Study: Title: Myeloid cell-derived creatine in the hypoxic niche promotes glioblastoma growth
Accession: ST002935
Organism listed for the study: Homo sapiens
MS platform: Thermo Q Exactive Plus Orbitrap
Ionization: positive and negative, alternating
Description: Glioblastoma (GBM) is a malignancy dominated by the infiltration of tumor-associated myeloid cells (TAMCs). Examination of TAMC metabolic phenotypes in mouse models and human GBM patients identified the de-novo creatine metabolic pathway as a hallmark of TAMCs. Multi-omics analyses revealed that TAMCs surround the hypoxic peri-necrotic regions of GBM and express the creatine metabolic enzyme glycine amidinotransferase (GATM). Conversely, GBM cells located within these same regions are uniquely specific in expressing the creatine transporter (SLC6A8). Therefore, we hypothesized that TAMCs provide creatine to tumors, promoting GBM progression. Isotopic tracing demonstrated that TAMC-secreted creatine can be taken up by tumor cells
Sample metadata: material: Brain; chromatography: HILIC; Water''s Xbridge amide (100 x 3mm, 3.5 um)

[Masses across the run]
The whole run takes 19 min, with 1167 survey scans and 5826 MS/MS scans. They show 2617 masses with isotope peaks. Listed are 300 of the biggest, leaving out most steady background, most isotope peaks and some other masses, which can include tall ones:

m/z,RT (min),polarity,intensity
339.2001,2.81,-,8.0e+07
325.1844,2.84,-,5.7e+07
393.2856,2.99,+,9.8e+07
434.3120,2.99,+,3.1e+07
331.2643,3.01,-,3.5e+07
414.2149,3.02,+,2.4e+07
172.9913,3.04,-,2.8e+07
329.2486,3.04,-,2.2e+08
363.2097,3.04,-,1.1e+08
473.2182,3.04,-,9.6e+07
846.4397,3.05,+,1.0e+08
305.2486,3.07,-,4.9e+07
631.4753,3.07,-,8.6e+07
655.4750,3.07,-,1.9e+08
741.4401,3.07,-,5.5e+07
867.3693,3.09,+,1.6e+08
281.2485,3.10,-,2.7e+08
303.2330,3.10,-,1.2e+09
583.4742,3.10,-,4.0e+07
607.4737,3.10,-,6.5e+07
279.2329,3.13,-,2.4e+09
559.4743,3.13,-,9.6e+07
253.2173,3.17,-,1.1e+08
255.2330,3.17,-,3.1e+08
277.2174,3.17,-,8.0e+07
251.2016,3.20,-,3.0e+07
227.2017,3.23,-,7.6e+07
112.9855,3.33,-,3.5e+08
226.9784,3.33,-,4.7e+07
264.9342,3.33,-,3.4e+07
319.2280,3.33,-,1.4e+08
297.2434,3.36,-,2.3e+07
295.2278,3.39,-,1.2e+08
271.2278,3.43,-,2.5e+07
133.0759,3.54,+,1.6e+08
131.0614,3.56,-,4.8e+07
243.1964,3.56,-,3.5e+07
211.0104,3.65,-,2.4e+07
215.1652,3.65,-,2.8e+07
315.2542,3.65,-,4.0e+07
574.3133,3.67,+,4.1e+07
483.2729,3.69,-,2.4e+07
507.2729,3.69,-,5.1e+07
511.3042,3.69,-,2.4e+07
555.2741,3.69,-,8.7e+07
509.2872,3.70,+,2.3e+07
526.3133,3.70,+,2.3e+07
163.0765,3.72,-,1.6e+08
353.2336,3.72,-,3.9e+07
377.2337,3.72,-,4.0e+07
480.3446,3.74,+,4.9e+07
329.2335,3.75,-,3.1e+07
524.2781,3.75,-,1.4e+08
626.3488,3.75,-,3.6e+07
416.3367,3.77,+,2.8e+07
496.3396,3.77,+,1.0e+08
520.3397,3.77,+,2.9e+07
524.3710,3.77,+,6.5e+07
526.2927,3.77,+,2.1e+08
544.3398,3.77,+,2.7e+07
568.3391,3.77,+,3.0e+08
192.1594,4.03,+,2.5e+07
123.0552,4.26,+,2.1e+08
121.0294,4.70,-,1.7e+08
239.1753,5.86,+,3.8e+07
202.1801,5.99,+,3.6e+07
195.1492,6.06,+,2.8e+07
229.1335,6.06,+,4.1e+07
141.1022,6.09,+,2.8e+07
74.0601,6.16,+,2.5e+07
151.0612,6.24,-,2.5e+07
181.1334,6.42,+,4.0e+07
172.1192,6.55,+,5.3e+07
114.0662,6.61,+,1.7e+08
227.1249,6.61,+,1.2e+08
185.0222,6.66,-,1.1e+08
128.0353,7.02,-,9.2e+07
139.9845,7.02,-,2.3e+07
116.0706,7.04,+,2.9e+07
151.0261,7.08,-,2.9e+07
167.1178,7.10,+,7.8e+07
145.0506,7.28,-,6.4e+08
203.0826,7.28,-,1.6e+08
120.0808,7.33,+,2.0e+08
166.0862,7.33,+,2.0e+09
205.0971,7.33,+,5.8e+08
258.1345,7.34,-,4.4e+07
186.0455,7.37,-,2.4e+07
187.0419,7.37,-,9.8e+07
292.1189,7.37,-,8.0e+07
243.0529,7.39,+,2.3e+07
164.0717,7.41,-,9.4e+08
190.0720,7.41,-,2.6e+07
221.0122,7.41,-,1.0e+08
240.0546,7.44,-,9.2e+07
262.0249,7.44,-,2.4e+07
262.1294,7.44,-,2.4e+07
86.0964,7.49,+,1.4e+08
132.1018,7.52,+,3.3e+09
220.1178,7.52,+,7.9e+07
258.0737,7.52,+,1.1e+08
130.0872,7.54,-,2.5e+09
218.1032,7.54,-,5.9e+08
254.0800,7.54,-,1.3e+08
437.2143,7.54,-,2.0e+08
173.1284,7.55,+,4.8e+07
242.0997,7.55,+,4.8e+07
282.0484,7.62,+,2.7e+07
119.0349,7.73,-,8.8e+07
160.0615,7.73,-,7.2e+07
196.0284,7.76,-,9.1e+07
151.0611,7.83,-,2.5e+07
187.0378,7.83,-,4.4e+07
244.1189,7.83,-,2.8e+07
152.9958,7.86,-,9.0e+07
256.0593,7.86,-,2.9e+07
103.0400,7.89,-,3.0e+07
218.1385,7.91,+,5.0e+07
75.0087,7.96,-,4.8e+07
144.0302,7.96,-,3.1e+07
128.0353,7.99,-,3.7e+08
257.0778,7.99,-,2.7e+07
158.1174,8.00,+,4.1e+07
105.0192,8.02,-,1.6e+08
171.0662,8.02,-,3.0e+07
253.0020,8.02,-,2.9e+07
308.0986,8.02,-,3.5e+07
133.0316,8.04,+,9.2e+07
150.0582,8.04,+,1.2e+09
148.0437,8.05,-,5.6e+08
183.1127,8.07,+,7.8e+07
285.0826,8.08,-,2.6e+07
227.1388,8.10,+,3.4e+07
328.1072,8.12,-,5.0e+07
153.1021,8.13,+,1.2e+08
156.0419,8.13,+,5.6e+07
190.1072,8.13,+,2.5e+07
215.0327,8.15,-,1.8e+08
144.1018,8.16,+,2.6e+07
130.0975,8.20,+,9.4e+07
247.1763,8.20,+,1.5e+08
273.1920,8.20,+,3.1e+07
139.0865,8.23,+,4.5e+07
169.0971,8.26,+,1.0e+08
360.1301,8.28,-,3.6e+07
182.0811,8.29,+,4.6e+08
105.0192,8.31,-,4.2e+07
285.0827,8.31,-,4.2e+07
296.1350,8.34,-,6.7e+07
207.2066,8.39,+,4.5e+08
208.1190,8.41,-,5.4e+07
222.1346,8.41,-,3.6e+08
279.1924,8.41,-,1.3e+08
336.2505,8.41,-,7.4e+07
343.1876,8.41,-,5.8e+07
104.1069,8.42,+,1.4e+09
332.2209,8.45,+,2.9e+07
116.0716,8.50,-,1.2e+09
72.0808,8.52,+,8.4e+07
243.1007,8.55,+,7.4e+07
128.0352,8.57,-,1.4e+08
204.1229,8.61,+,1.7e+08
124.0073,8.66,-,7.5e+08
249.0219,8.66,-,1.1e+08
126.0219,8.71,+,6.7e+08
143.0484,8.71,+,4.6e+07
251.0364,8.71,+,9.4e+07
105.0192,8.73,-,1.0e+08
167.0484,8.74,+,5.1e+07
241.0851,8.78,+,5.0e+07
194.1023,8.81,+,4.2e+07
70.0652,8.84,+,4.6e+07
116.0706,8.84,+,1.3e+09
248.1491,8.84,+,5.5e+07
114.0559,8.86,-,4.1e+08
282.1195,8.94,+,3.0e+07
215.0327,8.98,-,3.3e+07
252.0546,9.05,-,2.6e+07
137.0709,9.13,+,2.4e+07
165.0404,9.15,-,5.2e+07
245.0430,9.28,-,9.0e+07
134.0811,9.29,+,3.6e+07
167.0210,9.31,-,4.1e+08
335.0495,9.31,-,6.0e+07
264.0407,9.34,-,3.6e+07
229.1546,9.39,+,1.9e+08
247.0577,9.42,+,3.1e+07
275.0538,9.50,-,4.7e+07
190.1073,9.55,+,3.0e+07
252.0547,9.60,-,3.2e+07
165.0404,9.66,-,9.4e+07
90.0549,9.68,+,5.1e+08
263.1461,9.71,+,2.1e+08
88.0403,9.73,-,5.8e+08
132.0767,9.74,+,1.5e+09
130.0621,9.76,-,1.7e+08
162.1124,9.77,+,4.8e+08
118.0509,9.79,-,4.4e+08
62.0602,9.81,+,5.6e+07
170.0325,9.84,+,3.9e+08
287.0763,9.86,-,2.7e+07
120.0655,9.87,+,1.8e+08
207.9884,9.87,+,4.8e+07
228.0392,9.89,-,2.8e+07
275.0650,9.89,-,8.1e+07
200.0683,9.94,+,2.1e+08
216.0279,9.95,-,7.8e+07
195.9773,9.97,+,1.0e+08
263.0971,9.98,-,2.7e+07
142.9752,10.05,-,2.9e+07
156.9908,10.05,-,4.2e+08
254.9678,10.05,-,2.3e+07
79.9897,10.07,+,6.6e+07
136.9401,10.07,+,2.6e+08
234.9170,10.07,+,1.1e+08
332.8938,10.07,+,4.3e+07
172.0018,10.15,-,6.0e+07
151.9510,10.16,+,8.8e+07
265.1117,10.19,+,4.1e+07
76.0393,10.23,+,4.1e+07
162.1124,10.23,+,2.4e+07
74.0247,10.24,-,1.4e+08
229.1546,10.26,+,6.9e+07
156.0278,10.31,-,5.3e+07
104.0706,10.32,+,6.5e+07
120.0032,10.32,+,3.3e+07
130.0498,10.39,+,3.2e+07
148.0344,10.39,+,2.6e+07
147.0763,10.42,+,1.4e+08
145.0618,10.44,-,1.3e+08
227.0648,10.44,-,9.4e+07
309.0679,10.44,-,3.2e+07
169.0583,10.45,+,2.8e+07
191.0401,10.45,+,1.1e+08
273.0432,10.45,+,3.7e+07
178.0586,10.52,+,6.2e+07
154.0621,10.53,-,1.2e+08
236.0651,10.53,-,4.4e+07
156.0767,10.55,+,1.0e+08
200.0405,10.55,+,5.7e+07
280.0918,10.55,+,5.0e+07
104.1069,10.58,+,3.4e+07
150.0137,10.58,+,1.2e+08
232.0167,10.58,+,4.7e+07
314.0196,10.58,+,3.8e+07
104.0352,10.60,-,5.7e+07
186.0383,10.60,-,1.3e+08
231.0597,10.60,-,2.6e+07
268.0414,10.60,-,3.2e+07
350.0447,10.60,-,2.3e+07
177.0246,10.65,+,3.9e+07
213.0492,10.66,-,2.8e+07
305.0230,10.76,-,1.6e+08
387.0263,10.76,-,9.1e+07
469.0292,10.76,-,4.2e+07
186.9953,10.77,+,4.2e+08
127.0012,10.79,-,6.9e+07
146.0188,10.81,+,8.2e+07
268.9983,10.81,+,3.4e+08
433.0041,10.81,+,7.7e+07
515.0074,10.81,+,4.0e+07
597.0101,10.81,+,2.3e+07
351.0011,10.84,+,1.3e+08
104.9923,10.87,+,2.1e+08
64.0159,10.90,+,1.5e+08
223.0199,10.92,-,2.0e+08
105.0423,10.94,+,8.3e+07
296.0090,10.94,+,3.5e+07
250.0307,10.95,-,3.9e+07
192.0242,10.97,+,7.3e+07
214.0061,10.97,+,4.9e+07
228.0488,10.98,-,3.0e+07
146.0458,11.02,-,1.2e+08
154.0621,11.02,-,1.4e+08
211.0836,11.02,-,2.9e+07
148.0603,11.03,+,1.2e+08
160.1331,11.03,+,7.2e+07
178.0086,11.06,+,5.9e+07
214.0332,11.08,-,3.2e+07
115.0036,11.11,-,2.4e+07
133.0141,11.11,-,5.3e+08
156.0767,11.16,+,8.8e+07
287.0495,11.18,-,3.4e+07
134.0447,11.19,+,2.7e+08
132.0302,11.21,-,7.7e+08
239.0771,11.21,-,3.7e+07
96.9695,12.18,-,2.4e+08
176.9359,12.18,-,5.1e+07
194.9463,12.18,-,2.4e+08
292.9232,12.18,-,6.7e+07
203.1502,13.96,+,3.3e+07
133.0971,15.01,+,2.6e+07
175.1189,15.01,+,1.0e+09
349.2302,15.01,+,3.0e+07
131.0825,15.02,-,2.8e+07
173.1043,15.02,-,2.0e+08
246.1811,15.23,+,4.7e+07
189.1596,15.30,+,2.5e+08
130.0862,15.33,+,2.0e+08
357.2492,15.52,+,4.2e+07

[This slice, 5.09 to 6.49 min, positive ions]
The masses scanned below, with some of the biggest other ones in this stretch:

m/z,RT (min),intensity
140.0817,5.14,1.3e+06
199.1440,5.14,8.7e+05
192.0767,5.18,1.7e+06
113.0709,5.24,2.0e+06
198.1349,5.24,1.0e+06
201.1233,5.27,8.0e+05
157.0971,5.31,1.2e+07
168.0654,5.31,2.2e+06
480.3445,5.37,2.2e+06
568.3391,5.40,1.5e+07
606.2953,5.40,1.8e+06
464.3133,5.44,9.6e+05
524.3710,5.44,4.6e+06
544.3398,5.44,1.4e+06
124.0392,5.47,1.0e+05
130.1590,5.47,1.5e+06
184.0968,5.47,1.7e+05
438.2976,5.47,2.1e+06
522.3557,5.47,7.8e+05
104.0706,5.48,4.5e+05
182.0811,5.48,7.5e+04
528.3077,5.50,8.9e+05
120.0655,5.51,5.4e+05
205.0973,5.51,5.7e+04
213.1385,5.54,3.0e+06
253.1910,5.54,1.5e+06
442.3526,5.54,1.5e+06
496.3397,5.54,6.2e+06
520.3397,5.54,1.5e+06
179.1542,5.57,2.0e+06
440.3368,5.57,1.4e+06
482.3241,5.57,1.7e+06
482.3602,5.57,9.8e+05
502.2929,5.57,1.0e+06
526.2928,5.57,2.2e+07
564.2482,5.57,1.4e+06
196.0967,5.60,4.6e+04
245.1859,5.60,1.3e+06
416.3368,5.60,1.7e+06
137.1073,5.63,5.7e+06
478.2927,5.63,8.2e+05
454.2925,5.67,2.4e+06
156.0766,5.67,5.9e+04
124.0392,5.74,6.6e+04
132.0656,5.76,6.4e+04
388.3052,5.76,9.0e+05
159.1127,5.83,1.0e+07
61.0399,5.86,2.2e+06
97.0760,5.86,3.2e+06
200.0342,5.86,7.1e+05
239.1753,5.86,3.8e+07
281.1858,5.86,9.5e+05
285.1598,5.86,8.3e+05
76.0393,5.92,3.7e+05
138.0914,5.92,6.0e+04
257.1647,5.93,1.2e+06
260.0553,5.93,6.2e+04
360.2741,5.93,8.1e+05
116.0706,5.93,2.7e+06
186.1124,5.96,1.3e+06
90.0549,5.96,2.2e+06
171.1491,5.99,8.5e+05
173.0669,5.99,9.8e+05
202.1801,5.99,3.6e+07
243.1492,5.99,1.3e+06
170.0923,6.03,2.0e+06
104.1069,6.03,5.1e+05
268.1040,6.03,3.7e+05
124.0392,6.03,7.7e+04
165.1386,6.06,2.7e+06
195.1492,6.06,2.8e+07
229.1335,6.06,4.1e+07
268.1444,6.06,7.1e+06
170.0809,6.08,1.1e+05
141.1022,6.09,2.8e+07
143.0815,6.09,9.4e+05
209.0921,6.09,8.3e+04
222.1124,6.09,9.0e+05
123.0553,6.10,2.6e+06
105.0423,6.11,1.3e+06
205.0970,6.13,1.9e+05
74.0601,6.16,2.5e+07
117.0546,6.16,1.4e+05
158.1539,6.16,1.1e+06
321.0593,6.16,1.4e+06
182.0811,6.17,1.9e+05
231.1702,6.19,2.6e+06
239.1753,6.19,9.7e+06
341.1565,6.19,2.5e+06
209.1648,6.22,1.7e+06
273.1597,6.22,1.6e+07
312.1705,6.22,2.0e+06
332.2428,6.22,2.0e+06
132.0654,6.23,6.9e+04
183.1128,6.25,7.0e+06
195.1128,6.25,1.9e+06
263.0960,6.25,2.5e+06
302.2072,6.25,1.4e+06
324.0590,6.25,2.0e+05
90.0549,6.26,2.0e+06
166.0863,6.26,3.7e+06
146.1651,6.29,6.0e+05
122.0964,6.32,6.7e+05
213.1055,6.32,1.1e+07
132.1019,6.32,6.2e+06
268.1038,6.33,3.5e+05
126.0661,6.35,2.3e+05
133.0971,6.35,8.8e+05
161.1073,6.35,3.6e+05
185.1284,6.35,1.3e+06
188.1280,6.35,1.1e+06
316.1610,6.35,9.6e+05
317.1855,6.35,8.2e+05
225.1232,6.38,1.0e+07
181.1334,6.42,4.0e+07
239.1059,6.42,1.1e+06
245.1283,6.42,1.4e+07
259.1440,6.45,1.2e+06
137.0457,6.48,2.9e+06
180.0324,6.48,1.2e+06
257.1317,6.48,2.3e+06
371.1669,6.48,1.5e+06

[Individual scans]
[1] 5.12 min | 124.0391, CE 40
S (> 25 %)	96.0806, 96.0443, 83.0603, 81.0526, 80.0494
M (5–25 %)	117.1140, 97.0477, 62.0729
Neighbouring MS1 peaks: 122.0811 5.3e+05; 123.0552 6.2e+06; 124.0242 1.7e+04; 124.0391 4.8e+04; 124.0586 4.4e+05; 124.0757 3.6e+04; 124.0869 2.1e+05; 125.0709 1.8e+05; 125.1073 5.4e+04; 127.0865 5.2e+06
Best ion formula, uncertain: C6H6NO2+. This spectrum alone may not be enough to confirm it. The spectrum may be mixed.

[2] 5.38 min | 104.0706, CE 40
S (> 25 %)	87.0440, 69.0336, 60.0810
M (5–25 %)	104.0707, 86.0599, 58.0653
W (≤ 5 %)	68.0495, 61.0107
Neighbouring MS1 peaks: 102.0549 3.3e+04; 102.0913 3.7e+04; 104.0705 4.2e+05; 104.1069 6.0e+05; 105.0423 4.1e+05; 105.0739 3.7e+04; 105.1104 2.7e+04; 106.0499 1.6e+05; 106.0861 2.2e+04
Fragments: 87.0440 C4H7O2+, 60.0810 C3H10N+. C4H10NO2+; most likely C4H9NO2 as [M+H]+. No structure assigned.
Possible structures for C4H9NO2 [M+H]+ (probability):
  29% gamma-Aminobutyric acid, NCCCC(=O)O
  4% 3-Aminobutanoic acid, CC(N)CC(=O)O
  67% something else

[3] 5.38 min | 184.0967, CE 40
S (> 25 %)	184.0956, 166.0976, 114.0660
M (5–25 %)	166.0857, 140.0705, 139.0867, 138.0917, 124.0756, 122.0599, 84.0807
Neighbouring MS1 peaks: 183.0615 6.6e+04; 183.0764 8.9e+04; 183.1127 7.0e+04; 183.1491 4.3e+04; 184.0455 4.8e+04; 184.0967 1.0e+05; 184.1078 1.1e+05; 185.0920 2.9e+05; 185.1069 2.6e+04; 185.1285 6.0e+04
Best ion formula, uncertain: C9H14NO3+. The spectrum may be mixed.

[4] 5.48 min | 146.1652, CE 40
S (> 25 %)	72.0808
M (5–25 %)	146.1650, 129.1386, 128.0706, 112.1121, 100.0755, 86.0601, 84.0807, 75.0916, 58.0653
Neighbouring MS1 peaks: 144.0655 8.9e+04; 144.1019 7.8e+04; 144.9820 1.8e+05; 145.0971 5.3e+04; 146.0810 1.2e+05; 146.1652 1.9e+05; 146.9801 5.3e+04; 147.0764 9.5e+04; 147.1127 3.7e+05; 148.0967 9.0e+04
Neutral losses: H3N (ammonia) to 129.1386. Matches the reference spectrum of spermidine. Formula C7H19N3, ion [M+H]+, structure NCCCCNCCCN.

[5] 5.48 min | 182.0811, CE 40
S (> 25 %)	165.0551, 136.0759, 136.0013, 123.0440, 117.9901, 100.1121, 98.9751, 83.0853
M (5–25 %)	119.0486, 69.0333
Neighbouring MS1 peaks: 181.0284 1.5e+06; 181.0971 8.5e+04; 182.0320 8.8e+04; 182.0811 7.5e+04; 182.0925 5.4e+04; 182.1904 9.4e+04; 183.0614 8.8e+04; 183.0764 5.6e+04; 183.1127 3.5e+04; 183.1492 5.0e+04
C9H12NO3+; most likely C9H11NO3 as [M+H]+. No structure assigned.

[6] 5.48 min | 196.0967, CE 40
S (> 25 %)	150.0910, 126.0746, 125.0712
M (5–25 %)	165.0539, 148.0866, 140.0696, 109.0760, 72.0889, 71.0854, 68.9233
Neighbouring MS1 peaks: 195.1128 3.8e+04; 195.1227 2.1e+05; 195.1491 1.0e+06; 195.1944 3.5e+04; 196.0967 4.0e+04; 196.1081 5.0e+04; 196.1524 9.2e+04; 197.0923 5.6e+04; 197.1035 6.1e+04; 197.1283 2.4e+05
C10H14NO3+; most likely C10H13NO3 as [M+H]+. No structure assigned. Some main peaks are unassigned, so the spectrum may be mixed. The spectrum may be mixed.

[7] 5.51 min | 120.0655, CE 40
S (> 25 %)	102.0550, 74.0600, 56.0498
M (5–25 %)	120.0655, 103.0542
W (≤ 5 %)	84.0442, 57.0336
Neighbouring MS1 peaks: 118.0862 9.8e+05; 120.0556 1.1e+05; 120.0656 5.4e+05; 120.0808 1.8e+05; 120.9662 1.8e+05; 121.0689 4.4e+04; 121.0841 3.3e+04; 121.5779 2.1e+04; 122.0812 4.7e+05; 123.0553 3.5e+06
C4H10NO3+; most likely C4H9NO3 as [M+H]+. No structure assigned.
Possible structures for C4H9NO3 [M+H]+ (probability):
  16% threonine, CC(O)C(N)C(=O)O
  84% something else

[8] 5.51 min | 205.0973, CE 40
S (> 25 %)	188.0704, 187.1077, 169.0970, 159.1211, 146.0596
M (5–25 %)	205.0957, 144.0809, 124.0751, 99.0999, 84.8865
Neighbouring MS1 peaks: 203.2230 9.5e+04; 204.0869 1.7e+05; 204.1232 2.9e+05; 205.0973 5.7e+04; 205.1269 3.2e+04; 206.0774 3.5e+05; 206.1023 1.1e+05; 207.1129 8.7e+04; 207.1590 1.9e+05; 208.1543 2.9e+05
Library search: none. Formula: undetermined. Mass differences fit NH3 to 188.0704. By mass alone: 146.0596 C9H8NO+, 144.0809 C10H10N+.

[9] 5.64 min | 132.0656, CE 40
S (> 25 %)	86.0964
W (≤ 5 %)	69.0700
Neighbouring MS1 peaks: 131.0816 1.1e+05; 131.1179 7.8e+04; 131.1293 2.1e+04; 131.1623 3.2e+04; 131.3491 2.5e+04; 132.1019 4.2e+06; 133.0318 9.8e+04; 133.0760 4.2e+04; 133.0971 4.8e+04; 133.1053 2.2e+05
Best ion formula, uncertain: C5H10NO3+. Some main peaks are unassigned, so the spectrum may be mixed. The spectrum may be mixed.

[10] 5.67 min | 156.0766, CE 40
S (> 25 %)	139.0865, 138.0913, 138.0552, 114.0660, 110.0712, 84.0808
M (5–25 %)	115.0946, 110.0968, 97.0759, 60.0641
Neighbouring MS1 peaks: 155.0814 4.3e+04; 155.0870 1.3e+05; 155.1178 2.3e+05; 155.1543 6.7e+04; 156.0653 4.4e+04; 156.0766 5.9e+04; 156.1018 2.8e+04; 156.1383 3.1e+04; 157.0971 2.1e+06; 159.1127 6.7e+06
C6H10N3O2+; most likely C6H9N3O2 as [M+H]+. No structure assigned. The spectrum may be mixed.
Possible structures for C6H9N3O2 [M+H]+ (probability):
  39% histidine, NC(Cc1c[nH]cn1)C(=O)O
  61% something else

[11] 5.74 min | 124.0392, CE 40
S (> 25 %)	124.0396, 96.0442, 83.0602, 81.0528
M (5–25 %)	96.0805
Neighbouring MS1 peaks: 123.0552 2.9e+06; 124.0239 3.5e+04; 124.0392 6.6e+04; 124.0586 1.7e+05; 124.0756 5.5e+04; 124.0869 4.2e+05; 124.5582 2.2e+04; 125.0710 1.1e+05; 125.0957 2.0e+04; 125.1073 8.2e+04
C6H6NO2+; most likely C6H5NO2 as [M+H]+. No structure assigned. The spectrum may be mixed.

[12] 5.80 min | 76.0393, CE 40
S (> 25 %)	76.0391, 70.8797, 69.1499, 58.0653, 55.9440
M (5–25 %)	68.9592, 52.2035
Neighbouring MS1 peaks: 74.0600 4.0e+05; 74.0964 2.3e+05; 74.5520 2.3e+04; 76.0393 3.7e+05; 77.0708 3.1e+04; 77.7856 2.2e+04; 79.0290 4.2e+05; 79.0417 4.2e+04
Best ion formula, uncertain: C2H6NO2+. Some main peaks are unassigned, so the spectrum may be mixed.

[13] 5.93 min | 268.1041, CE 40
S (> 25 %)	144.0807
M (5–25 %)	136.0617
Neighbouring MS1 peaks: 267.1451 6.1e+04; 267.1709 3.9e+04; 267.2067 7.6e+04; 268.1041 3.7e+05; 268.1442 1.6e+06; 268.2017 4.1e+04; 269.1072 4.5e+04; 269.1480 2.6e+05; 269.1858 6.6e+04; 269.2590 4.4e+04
Composition C10H14N5O4+; not identified further. The spectrum may be mixed.

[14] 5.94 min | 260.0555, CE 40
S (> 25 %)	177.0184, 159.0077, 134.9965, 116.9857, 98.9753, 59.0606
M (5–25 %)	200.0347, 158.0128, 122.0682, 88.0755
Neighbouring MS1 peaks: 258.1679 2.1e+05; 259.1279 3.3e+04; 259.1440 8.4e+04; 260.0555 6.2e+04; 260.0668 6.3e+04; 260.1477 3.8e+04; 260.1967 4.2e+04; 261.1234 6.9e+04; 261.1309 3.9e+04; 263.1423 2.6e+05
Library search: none. Formula: undetermined. By mass alone: 59.0606 C2H7N2+. The spectrum may be mixed.

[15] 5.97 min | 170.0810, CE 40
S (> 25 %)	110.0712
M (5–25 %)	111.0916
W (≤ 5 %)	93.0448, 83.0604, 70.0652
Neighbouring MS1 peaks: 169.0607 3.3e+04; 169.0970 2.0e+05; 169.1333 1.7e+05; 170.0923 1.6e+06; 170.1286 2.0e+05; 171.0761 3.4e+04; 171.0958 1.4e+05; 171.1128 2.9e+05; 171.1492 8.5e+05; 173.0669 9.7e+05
Best ion formula, uncertain: C8H12NO3+. This spectrum alone may not be enough to confirm it. The spectrum may be mixed.

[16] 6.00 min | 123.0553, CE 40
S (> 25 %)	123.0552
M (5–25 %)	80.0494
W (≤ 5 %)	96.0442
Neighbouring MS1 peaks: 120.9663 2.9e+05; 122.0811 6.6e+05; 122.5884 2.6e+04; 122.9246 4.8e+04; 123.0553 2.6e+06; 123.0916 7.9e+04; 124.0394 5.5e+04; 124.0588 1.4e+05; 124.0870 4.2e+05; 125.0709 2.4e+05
Assigned product ions: 96.0442 C5H6NO+, 80.0494 C5H6N+. Tentatively Nicotinamide, NC(=O)c1cccnc1 or a related isomer (C6H6N2O, [M+H]+).
Possible structures for C6H6N2O [M+H]+ (probability):
  44% Nicotinamide, NC(=O)c1cccnc1
  8% Isonicotinamide, NC(=O)c1ccncc1
  48% something else

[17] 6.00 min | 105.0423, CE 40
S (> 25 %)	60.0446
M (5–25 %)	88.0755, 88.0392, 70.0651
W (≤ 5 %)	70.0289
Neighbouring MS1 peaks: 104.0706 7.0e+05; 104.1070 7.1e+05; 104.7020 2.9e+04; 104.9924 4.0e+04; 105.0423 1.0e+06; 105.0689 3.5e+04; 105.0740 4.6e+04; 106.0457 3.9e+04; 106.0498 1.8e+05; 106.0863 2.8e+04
Composition C4H6N2Na+; not identified further. Another ion of the same compound would help confirm this. Some main peaks are unassigned, so the spectrum may be mixed.

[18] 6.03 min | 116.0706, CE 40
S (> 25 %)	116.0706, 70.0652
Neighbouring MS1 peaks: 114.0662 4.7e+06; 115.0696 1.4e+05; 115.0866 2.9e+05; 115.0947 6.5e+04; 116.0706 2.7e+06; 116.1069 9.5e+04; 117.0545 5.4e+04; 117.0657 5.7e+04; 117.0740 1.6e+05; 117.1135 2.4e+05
C5H10NO2+; most likely C5H9NO2 as [M+H]+. No structure assigned. Likely class: Carboxylic acids and derivatives.
Possible structures for C5H9NO2 [M+H]+ (probability):
  36% Proline, O=C(O)C1CCCN1
  64% something else

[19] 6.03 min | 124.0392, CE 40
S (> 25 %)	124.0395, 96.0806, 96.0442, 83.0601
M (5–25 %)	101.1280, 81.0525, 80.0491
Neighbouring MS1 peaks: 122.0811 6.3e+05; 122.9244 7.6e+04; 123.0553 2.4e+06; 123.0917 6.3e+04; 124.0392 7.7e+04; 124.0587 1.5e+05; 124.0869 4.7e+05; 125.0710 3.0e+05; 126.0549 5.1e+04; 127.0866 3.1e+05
Assigned product ions: 96.0442 C5H6NO+, 80.0491 C5H6N+. C6H6NO2+; most likely C6H5NO2 as [M+H]+. No structure assigned. The spectrum may be mixed.

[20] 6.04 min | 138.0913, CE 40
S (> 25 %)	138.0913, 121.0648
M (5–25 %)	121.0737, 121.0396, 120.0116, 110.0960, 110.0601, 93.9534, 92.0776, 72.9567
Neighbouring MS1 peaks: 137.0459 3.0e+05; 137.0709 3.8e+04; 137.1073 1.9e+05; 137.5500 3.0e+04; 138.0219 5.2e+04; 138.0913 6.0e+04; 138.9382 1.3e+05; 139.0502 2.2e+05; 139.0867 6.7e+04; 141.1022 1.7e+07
Peaks explained: 121.0648 C8H9O+, 110.0601 C6H8NO+. C8H12NO+; most likely C8H11NO as [M+H]+. No structure assigned. The spectrum may be mixed.
Possible structures for C8H11NO [M+H]+ (probability):
  12% 6-methylidene-2-azabicyclo[2.2.2]octan-3-one, C=C1CC2CCC1NC2=O
  88% something else

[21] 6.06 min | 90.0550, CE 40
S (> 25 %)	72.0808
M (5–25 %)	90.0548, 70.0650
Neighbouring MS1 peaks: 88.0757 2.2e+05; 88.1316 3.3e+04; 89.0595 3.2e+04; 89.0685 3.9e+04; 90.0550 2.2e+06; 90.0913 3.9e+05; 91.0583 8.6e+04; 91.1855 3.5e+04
Composition C3H8NO2+; not identified further. Some main peaks are unassigned, so the spectrum may be mixed.

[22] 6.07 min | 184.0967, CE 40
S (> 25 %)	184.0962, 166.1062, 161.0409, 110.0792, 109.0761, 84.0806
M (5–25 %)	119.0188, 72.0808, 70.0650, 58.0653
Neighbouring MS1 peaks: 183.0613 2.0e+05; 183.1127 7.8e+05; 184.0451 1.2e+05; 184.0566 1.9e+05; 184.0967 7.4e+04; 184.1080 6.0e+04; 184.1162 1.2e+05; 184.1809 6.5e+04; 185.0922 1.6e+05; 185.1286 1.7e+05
Composition C9H14NO3+; not identified further. Another ion of the same compound would help confirm this. The spectrum may be mixed.

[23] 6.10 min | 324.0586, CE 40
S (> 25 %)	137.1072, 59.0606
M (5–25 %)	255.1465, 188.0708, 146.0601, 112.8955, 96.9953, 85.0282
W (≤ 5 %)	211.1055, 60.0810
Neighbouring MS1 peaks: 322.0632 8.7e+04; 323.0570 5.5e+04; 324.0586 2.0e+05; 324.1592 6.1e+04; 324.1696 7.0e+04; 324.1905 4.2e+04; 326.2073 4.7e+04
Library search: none. Formula candidates: C9H15N3O8P+, score 0.50. By mass alone: 85.0282 C4H5O2+, 59.0606 C2H7N2+.

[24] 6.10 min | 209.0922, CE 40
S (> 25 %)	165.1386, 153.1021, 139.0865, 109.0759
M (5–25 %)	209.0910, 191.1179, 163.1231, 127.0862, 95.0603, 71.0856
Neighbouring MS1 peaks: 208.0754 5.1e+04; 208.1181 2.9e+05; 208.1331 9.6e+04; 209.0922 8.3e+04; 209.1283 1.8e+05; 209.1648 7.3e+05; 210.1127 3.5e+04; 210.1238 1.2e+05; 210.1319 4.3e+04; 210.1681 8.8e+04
Peaks explained: 153.1021 C8H13N2O+, 139.0865 C7H11N2O+, 109.0759 C6H9N2+. Composition C10H13N2O3+; not identified further.

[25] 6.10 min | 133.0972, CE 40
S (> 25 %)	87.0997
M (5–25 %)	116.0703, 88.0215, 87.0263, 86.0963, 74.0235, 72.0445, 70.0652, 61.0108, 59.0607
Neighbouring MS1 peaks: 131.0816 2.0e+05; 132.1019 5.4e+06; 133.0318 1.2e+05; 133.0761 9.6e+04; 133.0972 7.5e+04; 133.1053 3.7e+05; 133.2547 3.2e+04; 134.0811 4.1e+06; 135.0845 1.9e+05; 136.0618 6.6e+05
Fragment formulas: 116.0703 C5H10NO2+, 72.0445 C3H6NO+, 70.0652 C4H8N+. Composition C5H13N2O2+; not identified further. Some main peaks are unassigned, so the spectrum may be mixed. The spectrum may be mixed.

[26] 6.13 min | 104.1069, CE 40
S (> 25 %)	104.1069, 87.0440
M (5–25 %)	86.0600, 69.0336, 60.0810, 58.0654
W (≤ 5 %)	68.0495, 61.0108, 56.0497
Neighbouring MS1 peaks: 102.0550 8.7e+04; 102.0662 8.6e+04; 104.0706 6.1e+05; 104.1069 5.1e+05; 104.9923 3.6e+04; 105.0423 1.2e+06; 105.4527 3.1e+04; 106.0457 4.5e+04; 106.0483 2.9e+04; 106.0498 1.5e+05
Composition C5H14NO+; not identified further. The spectrum may be mixed.

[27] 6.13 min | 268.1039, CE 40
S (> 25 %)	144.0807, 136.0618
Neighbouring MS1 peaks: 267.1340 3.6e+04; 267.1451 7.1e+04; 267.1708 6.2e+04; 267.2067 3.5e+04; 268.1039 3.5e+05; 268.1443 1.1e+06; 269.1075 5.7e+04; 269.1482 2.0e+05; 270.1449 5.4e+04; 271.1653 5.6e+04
Composition C10H14N5O4+; not identified further. The spectrum may be mixed.

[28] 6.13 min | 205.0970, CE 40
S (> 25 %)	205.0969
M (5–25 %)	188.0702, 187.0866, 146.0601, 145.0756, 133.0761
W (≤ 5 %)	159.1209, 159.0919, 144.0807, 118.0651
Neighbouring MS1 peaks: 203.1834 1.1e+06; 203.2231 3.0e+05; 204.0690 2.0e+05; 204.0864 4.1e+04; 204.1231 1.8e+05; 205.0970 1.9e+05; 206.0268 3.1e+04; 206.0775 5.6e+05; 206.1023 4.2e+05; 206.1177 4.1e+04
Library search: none. Formula: undetermined. Mass differences fit NH3 to 188.0702, H2O to 187.0866, CH2O2 to 159.0919, C2H4O2 to 145.0756. By mass alone: 159.0919 C10H11N2+, 145.0756 C9H9N2+, 144.0807 C10H10N+, 133.0761 C8H9N2+, 118.0651 C8H8N+. Possible markers: 159.0919 (tryptophan immonium).

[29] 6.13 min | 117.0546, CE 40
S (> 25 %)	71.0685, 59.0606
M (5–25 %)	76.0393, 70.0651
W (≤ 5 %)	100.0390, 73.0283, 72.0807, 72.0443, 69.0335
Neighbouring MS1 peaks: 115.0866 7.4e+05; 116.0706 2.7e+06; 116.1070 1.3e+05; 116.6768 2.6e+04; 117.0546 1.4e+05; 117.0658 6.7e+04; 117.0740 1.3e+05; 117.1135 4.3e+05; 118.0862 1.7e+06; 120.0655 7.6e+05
Best ion formula, uncertain: C5H9O3+. This spectrum alone may not be enough to confirm it. Some main peaks are unassigned, so the spectrum may be mixed. The spectrum may be mixed.

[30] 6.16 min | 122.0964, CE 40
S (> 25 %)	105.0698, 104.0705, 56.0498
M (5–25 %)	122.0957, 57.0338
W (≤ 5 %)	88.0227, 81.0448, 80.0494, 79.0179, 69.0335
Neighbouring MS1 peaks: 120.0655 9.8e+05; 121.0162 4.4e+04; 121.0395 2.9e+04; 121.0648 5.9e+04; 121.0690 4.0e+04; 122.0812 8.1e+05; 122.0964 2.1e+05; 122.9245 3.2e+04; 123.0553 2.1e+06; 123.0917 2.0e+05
Fragments: 105.0698 C8H9+, 56.0498 C3H6N+. Composition C8H12N+; not identified further.
Possible structures for C8H11N [M+H]+ (probability):
  25% Phenethylamine, NCCc1ccccc1
  75% something else

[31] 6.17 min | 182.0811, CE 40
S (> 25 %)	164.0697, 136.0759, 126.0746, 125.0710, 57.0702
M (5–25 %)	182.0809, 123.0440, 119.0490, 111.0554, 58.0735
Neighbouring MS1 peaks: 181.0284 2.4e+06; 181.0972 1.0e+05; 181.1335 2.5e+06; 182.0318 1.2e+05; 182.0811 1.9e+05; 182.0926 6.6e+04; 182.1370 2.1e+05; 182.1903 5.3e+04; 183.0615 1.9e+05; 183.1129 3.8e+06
Composition C9H12NO3+; not identified further. The spectrum may be mixed.

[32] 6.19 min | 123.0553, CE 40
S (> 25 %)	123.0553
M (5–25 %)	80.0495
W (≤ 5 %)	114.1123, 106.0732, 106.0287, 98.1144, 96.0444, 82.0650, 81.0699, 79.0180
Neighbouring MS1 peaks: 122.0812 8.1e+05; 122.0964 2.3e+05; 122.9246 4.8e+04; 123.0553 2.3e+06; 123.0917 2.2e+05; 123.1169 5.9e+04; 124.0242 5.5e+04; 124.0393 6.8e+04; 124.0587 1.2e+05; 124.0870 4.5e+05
Tentatively Nicotinamide, NC(=O)c1cccnc1 or a related isomer (C6H6N2O, [M+H]+).
Possible structures for C6H6N2O [M+H]+ (probability):
  41% Nicotinamide, NC(=O)c1cccnc1
  6% Isonicotinamide, NC(=O)c1ccncc1
  53% something else

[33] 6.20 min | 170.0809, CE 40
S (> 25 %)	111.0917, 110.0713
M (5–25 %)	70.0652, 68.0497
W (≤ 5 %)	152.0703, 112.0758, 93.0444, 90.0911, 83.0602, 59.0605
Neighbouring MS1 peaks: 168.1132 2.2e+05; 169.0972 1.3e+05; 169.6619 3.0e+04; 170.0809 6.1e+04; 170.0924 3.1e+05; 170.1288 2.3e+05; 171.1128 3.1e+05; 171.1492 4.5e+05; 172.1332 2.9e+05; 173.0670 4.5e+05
Best ion formula, uncertain: C8H12NO3+. This spectrum alone may not be enough to confirm it. The spectrum may be mixed.

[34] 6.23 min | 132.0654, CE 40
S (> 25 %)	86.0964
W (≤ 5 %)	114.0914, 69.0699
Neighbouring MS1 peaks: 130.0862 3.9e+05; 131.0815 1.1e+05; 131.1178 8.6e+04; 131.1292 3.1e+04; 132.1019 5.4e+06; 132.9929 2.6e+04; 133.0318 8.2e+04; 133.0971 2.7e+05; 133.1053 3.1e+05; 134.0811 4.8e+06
Best ion formula, uncertain: C5H10NO3+. Some main peaks are unassigned, so the spectrum may be mixed. The spectrum may be mixed.

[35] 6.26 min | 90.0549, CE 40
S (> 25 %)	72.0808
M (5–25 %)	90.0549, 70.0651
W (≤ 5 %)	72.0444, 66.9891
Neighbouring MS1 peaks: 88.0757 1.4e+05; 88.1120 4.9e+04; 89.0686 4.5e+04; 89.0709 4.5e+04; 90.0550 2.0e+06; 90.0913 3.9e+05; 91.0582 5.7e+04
Composition C3H8NO2+; not identified further. Some main peaks are unassigned, so the spectrum may be mixed.

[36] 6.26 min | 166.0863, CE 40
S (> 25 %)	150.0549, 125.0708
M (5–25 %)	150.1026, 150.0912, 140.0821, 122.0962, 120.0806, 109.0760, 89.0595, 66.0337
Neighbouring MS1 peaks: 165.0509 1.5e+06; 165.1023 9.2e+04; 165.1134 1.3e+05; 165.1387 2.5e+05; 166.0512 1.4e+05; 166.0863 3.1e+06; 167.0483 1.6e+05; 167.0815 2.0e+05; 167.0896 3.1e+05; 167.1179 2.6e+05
C9H12NO2+; most likely C9H11NO2 as [M+H]+. No structure assigned.
Possible structures for C9H11NO2 [M+H]+ (probability):
  36% 4-(Dimethylamino)benzoic acid, CN(C)c1ccc(C(=O)O)cc1
  64% something else

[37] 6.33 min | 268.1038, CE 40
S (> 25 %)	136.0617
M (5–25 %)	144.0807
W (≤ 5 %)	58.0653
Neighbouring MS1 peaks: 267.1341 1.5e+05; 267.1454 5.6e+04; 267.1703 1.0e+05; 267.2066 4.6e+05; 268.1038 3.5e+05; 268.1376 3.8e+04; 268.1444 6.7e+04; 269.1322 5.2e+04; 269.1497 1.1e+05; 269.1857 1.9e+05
Likely Adenosine, Nc1ncnc2c1ncn2C1OC(CO)C(O)C1O (C10H13N5O4, [M+H]+).
Possible structures for C10H13N5O4 [M+H]+ (probability):
  71% Adenosine, Nc1ncnc2c1ncn2C1OC(CO)C(O)C1O
  29% something else

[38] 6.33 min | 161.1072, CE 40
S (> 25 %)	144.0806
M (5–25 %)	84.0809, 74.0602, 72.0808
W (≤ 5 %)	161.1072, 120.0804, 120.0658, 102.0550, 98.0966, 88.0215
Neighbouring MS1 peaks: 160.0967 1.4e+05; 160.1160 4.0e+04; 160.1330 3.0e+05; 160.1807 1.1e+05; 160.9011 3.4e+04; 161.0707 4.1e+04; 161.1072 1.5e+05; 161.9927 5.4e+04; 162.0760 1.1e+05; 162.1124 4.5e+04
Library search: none. Formula: undetermined. Mass differences fit NH3 to 144.0806. By mass alone: 144.0806 C10H10N+.

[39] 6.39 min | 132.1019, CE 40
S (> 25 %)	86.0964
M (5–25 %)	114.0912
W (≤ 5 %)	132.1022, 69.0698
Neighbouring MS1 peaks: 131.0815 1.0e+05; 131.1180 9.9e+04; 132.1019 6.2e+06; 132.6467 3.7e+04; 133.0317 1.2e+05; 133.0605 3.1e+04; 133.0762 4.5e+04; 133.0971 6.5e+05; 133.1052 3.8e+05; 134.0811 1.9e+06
Fragment formulas: 114.0912 C6H12NO+, 86.0964 C5H12N+. Tentatively Isoleucine, CCC(C)C(N)C(=O)O or a related isomer (C6H13NO2, [M+H]+). Likely class: Carboxylic acids and derivatives.

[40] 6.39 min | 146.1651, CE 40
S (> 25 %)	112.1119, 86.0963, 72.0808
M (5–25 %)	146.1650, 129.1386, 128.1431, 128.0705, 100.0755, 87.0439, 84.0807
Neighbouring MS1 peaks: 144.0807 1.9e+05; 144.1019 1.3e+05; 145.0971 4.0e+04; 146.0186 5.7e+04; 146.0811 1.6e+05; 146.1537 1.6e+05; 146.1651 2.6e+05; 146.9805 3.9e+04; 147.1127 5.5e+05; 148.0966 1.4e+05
Likely spermidine, NCCCCNCCCN or a close isomer (C7H19N3, [M+H]+). Likely class: Organonitrogen compounds. The spectrum may be mixed.
Possible structures for C7H19N3 [M+H]+ (probability):
  45% spermidine, NCCCCNCCCN
  55% something else

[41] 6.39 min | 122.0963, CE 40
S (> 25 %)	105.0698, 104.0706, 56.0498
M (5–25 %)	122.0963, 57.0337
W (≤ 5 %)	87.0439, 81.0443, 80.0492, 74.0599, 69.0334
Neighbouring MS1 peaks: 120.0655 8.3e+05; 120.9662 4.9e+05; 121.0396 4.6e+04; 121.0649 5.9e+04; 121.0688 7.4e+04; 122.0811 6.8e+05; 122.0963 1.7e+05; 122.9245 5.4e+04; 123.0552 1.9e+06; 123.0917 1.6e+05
Composition C8H12N+; not identified further.
Possible structures for C8H11N [M+H]+ (probability):
  26% Phenethylamine, NCCc1ccccc1
  74% something else

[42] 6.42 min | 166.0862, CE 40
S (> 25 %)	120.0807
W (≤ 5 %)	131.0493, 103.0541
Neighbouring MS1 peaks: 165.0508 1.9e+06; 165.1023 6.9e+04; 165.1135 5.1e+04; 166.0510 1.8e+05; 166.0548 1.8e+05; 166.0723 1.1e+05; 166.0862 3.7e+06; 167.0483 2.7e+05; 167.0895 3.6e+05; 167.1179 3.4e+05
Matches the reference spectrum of Phenylalanine. Formula C9H11NO2, ion [M+H]+, structure NC(Cc1ccccc1)C(=O)O.

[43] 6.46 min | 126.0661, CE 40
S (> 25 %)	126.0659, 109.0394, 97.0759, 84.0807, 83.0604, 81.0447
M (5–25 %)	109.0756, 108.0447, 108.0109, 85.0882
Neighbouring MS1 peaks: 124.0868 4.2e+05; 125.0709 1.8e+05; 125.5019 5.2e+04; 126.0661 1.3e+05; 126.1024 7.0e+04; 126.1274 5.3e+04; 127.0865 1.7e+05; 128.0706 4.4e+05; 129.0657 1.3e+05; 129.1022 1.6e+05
Assigned ions: 109.0394 C5H5N2O+, 83.0604 C4H7N2+, 81.0447 C4H5N2+. C5H8N3O+; most likely C5H7N3O as [M+H]+. No structure assigned. The spectrum may be mixed.

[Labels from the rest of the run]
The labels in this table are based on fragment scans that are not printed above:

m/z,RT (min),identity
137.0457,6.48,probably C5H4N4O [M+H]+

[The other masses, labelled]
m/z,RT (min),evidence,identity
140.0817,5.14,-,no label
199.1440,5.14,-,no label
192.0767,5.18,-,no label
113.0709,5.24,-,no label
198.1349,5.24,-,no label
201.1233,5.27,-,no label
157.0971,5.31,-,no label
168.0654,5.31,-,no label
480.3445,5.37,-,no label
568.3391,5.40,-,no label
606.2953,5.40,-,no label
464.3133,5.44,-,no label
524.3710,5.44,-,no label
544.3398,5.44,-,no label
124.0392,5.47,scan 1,tentatively C6H6NO2+ (the spectrum may be mixed)
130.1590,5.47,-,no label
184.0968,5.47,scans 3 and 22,tentatively C9H14NO3+ (the spectrum may be mixed)
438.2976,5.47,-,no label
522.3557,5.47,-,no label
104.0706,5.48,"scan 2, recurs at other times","probably C4H9NO2 [M+H]+ (perhaps background, or a peak's tail)"
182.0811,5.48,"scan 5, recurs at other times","probably C9H11NO3 [M+H]+ (perhaps background, or a peak's tail)"
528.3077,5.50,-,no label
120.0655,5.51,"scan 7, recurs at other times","probably C4H9NO3 [M+H]+ (perhaps background, or a peak's tail)"
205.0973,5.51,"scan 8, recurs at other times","no label (perhaps background, or a peak's tail)"
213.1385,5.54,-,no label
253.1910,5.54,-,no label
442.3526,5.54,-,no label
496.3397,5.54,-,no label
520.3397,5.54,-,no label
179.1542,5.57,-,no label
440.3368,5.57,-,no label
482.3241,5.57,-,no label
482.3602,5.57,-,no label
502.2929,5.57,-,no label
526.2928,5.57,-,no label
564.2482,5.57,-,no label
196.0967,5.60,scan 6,probably C10H13NO3 [M+H]+ (the spectrum may be mixed)
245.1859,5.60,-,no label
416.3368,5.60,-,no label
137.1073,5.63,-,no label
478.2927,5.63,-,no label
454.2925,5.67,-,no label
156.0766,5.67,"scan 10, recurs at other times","probably C6H9N3O2 [M+H]+ (the spectrum may be mixed) (perhaps background, or a peak's tail)"
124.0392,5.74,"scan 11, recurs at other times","probably C6H5NO2 [M+H]+ (the spectrum may be mixed) (perhaps background, or a peak's tail)"
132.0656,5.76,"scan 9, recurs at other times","tentatively C5H10NO3+ (the spectrum may be mixed) (perhaps background, or a peak's tail)"
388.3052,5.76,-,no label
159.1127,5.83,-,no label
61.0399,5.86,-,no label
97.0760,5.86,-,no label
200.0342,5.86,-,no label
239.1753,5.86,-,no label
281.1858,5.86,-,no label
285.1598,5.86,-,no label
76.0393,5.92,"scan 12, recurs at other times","tentatively C2H6NO2+ (the spectrum may be mixed) (perhaps background, or a peak's tail)"
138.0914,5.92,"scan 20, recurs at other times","probably C8H11NO [M+H]+ (the spectrum may be mixed) (perhaps background, or a peak's tail)"
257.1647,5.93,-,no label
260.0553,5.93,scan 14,no label
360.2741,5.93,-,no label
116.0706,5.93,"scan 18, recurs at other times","probably C5H9NO2 [M+H]+ (perhaps background, or a peak's tail)"
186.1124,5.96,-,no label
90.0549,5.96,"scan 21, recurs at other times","probably C3H8NO2+ (the spectrum may be mixed) (perhaps background, or a peak's tail)"
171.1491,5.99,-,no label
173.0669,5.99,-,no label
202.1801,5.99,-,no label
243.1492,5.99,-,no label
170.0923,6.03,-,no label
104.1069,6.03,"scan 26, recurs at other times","probably C5H14NO+ (the spectrum may be mixed) (perhaps background, or a peak's tail)"
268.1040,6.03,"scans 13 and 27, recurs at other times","probably C10H14N5O4+ (the spectrum may be mixed) (perhaps background, or a peak's tail)"
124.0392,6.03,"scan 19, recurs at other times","probably C6H5NO2 [M+H]+ (the spectrum may be mixed) (perhaps background, or a peak's tail)"
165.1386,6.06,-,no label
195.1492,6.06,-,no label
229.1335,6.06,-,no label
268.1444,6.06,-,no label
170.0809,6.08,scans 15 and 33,tentatively C8H12NO3+ (the spectrum may be mixed)
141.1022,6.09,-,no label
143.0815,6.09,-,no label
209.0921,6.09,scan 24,C10H13N2O3+
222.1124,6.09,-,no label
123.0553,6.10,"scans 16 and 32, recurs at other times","tentatively Nicotinamide or an isomer, C6H6N2O [M+H]+ (perhaps background, or a peak's tail)"
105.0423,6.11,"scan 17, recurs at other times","probably C4H6N2Na+ (the spectrum may be mixed) (perhaps background, or a peak's tail)"
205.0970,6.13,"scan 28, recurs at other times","no label (perhaps background, or a peak's tail)"
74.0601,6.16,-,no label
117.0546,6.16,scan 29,tentatively C5H9O3+ (the spectrum may be mixed)
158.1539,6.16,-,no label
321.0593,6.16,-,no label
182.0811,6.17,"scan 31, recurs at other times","probably C9H12NO3+ (the spectrum may be mixed) (perhaps background, or a peak's tail)"
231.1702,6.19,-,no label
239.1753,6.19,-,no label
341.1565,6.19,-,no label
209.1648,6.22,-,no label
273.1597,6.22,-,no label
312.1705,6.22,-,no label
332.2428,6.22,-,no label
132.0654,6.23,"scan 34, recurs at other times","tentatively C5H10NO3+ (the spectrum may be mixed) (perhaps background, or a peak's tail)"
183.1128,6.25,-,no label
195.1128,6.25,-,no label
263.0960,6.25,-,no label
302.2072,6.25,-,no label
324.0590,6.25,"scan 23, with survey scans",probably an isotope peak of 321.0593
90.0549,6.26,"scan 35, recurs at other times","probably C3H8NO2+ (the spectrum may be mixed) (perhaps background, or a peak's tail)"
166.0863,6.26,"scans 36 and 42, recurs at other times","putatively Phenylalanine, C9H11NO2 [M+H]+ (perhaps background, or a peak's tail)"
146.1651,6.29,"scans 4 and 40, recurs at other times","putatively spermidine, C7H19N3 [M+H]+ (perhaps background, or a peak's tail)"
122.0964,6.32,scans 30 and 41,C8H12N+
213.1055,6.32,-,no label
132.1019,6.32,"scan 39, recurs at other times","tentatively Isoleucine or an isomer, C6H13NO2 [M+H]+ (perhaps background, or a peak's tail)"
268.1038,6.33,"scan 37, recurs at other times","likely Adenosine, C10H13N5O4 [M+H]+ (perhaps background, or a peak's tail)"
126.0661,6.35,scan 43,probably C5H7N3O [M+H]+ (the spectrum may be mixed)
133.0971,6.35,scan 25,probably C5H13N2O2+ (the spectrum may be mixed)
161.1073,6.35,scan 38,no label
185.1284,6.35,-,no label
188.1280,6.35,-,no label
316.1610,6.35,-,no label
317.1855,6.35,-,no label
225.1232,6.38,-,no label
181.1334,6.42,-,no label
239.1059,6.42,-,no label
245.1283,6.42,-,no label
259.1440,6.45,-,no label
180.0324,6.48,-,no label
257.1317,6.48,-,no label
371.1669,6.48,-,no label